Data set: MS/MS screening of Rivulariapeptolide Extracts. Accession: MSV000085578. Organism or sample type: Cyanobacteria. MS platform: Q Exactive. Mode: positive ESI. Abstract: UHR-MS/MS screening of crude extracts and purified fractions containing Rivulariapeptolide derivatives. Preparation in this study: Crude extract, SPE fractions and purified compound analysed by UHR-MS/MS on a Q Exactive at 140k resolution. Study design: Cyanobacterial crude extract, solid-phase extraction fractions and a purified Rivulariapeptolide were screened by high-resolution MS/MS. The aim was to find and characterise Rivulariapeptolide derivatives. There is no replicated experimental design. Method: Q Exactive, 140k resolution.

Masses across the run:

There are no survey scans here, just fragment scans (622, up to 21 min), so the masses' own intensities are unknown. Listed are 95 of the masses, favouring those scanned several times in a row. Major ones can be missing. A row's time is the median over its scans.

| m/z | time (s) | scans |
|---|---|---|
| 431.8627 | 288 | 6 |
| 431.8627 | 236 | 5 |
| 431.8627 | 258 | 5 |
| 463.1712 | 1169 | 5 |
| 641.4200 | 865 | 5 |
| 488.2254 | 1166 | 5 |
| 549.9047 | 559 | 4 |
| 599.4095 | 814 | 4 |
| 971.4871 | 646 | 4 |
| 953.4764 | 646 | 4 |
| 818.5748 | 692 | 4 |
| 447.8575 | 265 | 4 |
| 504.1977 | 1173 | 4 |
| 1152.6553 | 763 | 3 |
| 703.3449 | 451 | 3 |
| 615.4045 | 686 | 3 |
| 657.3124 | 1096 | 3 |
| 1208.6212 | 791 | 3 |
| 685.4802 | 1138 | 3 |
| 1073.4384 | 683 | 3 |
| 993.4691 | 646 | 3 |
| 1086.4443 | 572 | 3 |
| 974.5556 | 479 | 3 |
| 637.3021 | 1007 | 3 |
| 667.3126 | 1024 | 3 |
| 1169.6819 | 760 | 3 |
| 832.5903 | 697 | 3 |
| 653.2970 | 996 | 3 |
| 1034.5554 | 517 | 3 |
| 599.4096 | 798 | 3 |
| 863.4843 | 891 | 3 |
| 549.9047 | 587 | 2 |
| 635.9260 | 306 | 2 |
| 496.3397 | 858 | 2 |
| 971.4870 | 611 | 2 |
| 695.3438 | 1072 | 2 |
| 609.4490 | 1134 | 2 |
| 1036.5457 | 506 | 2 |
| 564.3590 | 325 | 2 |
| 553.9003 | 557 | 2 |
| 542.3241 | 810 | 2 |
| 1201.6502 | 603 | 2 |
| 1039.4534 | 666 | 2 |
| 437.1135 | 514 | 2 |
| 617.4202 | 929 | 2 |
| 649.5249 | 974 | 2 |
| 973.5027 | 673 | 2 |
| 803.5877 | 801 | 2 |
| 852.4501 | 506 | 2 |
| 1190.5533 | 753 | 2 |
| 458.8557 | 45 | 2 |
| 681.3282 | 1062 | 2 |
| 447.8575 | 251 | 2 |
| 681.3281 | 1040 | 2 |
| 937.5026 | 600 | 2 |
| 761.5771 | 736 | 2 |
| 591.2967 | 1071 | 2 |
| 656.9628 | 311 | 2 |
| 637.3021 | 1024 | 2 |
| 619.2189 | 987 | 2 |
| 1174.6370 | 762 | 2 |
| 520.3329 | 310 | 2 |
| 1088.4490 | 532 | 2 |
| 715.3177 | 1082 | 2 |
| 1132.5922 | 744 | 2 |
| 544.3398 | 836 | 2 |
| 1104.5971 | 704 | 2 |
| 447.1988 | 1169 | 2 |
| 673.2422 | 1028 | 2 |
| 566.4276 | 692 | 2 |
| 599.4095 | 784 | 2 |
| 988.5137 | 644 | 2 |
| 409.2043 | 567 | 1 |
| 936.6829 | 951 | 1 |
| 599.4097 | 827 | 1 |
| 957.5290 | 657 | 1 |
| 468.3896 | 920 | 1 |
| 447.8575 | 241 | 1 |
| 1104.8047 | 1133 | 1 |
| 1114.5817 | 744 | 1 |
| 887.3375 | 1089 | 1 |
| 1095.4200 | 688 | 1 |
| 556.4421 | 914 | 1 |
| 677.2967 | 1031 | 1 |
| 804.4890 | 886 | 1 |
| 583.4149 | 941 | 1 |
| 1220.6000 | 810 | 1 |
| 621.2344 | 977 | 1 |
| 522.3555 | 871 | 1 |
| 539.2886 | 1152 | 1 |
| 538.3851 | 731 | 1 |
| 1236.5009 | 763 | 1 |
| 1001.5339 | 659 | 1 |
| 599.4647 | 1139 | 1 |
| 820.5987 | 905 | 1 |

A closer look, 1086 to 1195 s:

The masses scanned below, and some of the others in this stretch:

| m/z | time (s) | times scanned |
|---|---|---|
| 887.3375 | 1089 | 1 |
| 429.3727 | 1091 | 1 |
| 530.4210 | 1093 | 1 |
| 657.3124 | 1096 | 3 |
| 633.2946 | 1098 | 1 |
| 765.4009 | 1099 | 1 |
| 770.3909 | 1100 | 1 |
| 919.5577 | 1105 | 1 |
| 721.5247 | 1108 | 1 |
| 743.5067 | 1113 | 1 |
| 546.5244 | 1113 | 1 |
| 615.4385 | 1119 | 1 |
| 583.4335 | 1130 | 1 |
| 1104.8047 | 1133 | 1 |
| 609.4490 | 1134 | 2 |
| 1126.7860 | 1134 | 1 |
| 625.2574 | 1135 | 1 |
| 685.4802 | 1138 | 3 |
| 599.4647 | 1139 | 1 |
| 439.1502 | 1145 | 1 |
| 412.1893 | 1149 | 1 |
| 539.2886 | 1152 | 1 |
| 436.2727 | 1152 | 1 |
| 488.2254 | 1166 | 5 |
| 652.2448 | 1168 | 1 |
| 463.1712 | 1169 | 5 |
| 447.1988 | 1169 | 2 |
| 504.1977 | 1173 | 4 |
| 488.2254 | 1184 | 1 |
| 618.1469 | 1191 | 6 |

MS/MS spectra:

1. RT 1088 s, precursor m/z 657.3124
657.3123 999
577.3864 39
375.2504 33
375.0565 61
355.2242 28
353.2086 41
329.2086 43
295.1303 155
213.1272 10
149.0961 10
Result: Small ions: 149.0961 C10H13O+. No confident formula. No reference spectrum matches.

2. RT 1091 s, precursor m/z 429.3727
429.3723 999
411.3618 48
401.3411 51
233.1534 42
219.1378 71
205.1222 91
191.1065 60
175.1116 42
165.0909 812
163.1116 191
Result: Ion formula C29H49O2+; adduct and structure open. Likely class: Prenol lipids.
Peaks:
163.1116 C11H15O+
165.0909 C10H13O2+
175.1116 C12H15O+
191.1065 C12H15O2+
205.1222 C13H17O2+
219.1378 C14H19O2+
233.1534 C15H21O2+ loss of C14H28
401.3411 C27H45O2+ loss of C2H4
411.3618 C29H47O+ loss of H2O
429.3723 precursor

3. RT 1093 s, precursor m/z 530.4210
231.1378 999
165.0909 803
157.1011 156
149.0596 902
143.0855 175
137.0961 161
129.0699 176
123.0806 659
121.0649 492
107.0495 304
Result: Ion formula C33H56NO4+; adduct and structure open.
Peaks:
107.0495 C7H7O+
121.0649 C8H9O+
123.0806 C8H11O+
129.0699 C10H9+
137.0961 C9H13O+
143.0855 C11H11+
149.0596 C9H9O2+
157.1011 C12H13+
165.0909 C10H13O2+
231.1378 C15H19O2+

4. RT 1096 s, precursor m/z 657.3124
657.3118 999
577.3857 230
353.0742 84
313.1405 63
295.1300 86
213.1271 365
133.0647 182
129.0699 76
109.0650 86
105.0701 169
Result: Small ions: 129.0699 C10H9+, 109.0650 C7H9O+, 105.0701 C8H9+. No confident formula. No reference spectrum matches.

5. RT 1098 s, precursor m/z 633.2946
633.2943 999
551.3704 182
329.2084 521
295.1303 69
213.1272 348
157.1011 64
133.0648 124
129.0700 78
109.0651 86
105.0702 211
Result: Small ions: 157.1011 C12H13+, 129.0700 C10H9+, 109.0651 C7H9O+, 105.0702 C8H9+. No confident formula. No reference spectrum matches.

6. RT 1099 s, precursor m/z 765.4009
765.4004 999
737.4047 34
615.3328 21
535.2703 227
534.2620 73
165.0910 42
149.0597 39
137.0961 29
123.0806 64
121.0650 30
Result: Precursor loses CO to 737.4047. Small ions: 165.0910 C10H13O2+, 137.0961 C9H13O+, 123.0806 C8H11O+, 121.0650 C8H9O+. No confident formula. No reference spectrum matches.

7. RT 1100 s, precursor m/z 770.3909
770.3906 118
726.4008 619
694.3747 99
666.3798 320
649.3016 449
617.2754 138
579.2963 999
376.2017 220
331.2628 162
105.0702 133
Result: Precursor loses CO2 to 726.4008. Small ions: 105.0702 C8H9+. No confident formula. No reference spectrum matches.

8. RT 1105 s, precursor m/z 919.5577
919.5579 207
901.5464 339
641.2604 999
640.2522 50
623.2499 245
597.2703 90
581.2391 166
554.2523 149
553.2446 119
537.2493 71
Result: Tentative composition C55H75N4O8+. Likely class: Tetrapyrroles and derivatives.
Peaks:
553.2446 C32H33N4O5+
554.2523 C32H34N4O5+•
581.2391 C33H33N4O6+
597.2703 C34H37N4O6+
623.2499 C35H35N4O7+
641.2604 C35H37N4O8+
901.5464 C55H73N4O7+ loss of H2O
919.5579 precursor

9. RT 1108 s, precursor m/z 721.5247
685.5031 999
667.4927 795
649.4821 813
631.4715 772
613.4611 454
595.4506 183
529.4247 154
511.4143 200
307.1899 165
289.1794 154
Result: Tentative composition C42H73O9+.
Ranked candidates for C42H72O9 [M+H]+:
Ushikulides B, CCC(O)CC1OC2(CCC1C)CC1OC(=O)C=CC(C)C(O)C(C)C(O)CC(O)C(C)CCCCCC=CC(CC(C)C)C(=O)CC(O2)C1C: 0.14
not listed: 0.86
Peaks:
289.1794 C18H25O3+
307.1899 C18H27O4+
511.4143 C34H55O3+
529.4247 C34H57O4+ loss of C8H16O5
631.4715 C42H63O4+
649.4821 C42H65O5+
667.4927 C42H67O6+ loss of 3 H2O
685.5031 C42H69O7+ loss of 2 H2O

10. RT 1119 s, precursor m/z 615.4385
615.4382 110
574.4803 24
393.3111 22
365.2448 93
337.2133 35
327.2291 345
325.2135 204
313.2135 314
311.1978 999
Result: Tentative formulas, best first: C34H64O7P+, score 0.78; C39H60NaO4+, score 0.08. Top candidate: [M+H]+ of C34H63O7P. Assuming C34H64O7P+: peaks explained: 365.2448 C18H38O5P+, 327.2291 C15H36O5P+, 325.2135 C15H34O5P+, 313.2135 C14H34O5P+, 311.1978 C14H32O5P+. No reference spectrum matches.

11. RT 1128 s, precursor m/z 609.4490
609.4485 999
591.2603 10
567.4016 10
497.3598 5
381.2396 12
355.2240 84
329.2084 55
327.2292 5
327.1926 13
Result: C37H62NaO5+; most likely C37H62O5 as [M+Na]+. No structure assigned. Likely class: Glycerolipids.
Peaks:
327.1926 C19H28NaO3+
327.2292 C20H32NaO2+
329.2084 C19H30NaO3+
355.2240 C21H32NaO3+
381.2396 C23H34NaO3+
497.3598 C30H50NaO4+ loss of C7H12O
567.4016 C34H56NaO5+ loss of C3H6
609.4485 precursor

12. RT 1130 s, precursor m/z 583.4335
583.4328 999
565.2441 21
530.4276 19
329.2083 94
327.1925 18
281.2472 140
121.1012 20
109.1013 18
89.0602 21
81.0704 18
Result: Small ions: 121.1012 C9H13+, 109.1013 C8H13+, 89.0602 C4H9O2+. Tentative formulas, best first: C30H64O8P+, score 0.39. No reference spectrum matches.

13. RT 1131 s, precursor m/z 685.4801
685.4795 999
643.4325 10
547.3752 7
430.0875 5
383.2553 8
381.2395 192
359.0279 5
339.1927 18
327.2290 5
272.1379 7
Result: Tentative formulas, best first: C38H70O8P+, score 0.87. Top candidate: [M+H]+ of C38H69O8P. Assuming C38H70O8P+: fragment formulas: 643.4325 C35H64O8P+, 383.2553 C18H40O6P+, 381.2395 C18H38O6P+, 339.1927 C15H32O6P+. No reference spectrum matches.

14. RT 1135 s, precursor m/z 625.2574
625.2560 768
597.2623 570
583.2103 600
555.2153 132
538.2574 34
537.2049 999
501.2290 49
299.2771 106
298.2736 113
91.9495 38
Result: Precursor loses CO to 597.2623, C3H6 to 583.2103. No confident formula. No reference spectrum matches.

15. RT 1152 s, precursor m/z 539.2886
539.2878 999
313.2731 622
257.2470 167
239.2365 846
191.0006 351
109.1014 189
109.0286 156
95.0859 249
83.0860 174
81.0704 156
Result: Tentative composition C25H47O10S+.
Peaks:
81.0704 C6H9+
83.0860 C6H11+
95.0859 C7H11+
109.0286 C6H5O2+
109.1014 C8H13+
191.0006 C6H7O5S+
239.2365 C16H31O+
257.2470 C16H33O2+
313.2731 C19H37O3+
539.2878 precursor

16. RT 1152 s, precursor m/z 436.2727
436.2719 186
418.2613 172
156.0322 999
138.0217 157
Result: Tentative composition C21H42NO6S+.
Peaks:
138.0217 C3H8NO3S+
156.0322 C3H10NO4S+
418.2613 C21H40NO5S+ loss of H2O
436.2719 precursor

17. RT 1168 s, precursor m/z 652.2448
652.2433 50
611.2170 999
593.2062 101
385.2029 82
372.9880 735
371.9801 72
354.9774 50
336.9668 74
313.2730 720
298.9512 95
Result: The ion is best explained as C27H42NO17+.
Peaks:
313.2730 C19H37O3+
336.9668 C9H5O14+
354.9774 C9H7O15+
593.2062 C25H37O16+ loss of C2H5NO
611.2170 C25H39O17+ loss of C2H3N
652.2433 precursor

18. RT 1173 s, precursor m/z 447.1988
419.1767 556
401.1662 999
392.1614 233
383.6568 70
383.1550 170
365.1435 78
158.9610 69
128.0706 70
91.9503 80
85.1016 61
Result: Small ions: 128.0706 C6H10NO2+, 85.1016 C6H13+. No confident formula. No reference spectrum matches.

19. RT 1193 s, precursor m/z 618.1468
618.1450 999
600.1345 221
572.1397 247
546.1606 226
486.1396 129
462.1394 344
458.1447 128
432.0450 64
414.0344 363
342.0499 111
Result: Tentative formulas, best first: C20H34N3O15P2+, score 0.60. Top candidate: [M+H]+ of C20H33N3O15P2. Assuming C20H34N3O15P2+: peaks explained: 600.1345 C20H32N3O14P2+, 572.1397 C19H32N3O13P2+, 546.1606 C18H34N3O12P2+, 486.1396 C16H30N3O10P2+, 462.1394 C14H30N3O10P2+, 458.1447 C15H30N3O9P2+, 432.0450 C12H20NO12P2+, 414.0344 C12H18NO11P2+, 342.0499 C10H18NO8P2+. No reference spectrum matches.

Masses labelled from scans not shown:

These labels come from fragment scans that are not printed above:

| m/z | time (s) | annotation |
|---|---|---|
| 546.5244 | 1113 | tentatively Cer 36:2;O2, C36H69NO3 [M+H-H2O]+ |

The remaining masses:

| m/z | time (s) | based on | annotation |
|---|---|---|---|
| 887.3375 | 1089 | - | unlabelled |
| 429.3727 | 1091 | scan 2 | C29H49O2+ |
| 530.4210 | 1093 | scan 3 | C33H56NO4+ |
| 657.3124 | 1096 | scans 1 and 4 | unlabelled |
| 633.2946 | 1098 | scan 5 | unlabelled |
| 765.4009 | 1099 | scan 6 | unlabelled |
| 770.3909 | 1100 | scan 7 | unlabelled |
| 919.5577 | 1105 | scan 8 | tentatively C55H75N4O8+ |
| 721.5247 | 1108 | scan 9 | tentatively C42H73O9+ |
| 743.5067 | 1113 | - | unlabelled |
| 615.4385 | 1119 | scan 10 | unlabelled |
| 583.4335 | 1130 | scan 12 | unlabelled |
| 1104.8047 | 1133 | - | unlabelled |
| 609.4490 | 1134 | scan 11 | probably C37H62O5 [M+Na]+ |
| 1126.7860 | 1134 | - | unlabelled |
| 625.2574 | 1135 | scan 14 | unlabelled |
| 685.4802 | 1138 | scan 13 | unlabelled |
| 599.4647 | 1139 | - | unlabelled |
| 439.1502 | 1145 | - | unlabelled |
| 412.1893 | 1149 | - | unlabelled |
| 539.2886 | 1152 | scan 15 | tentatively C25H47O10S+ |
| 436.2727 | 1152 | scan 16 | tentatively C21H42NO6S+ |
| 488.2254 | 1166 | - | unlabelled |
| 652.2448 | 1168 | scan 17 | C27H42NO17+ |
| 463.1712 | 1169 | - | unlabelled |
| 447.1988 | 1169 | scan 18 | unlabelled |
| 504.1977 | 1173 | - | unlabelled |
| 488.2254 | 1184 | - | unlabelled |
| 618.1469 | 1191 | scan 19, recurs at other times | unlabelled (perhaps background, or a peak's tail) |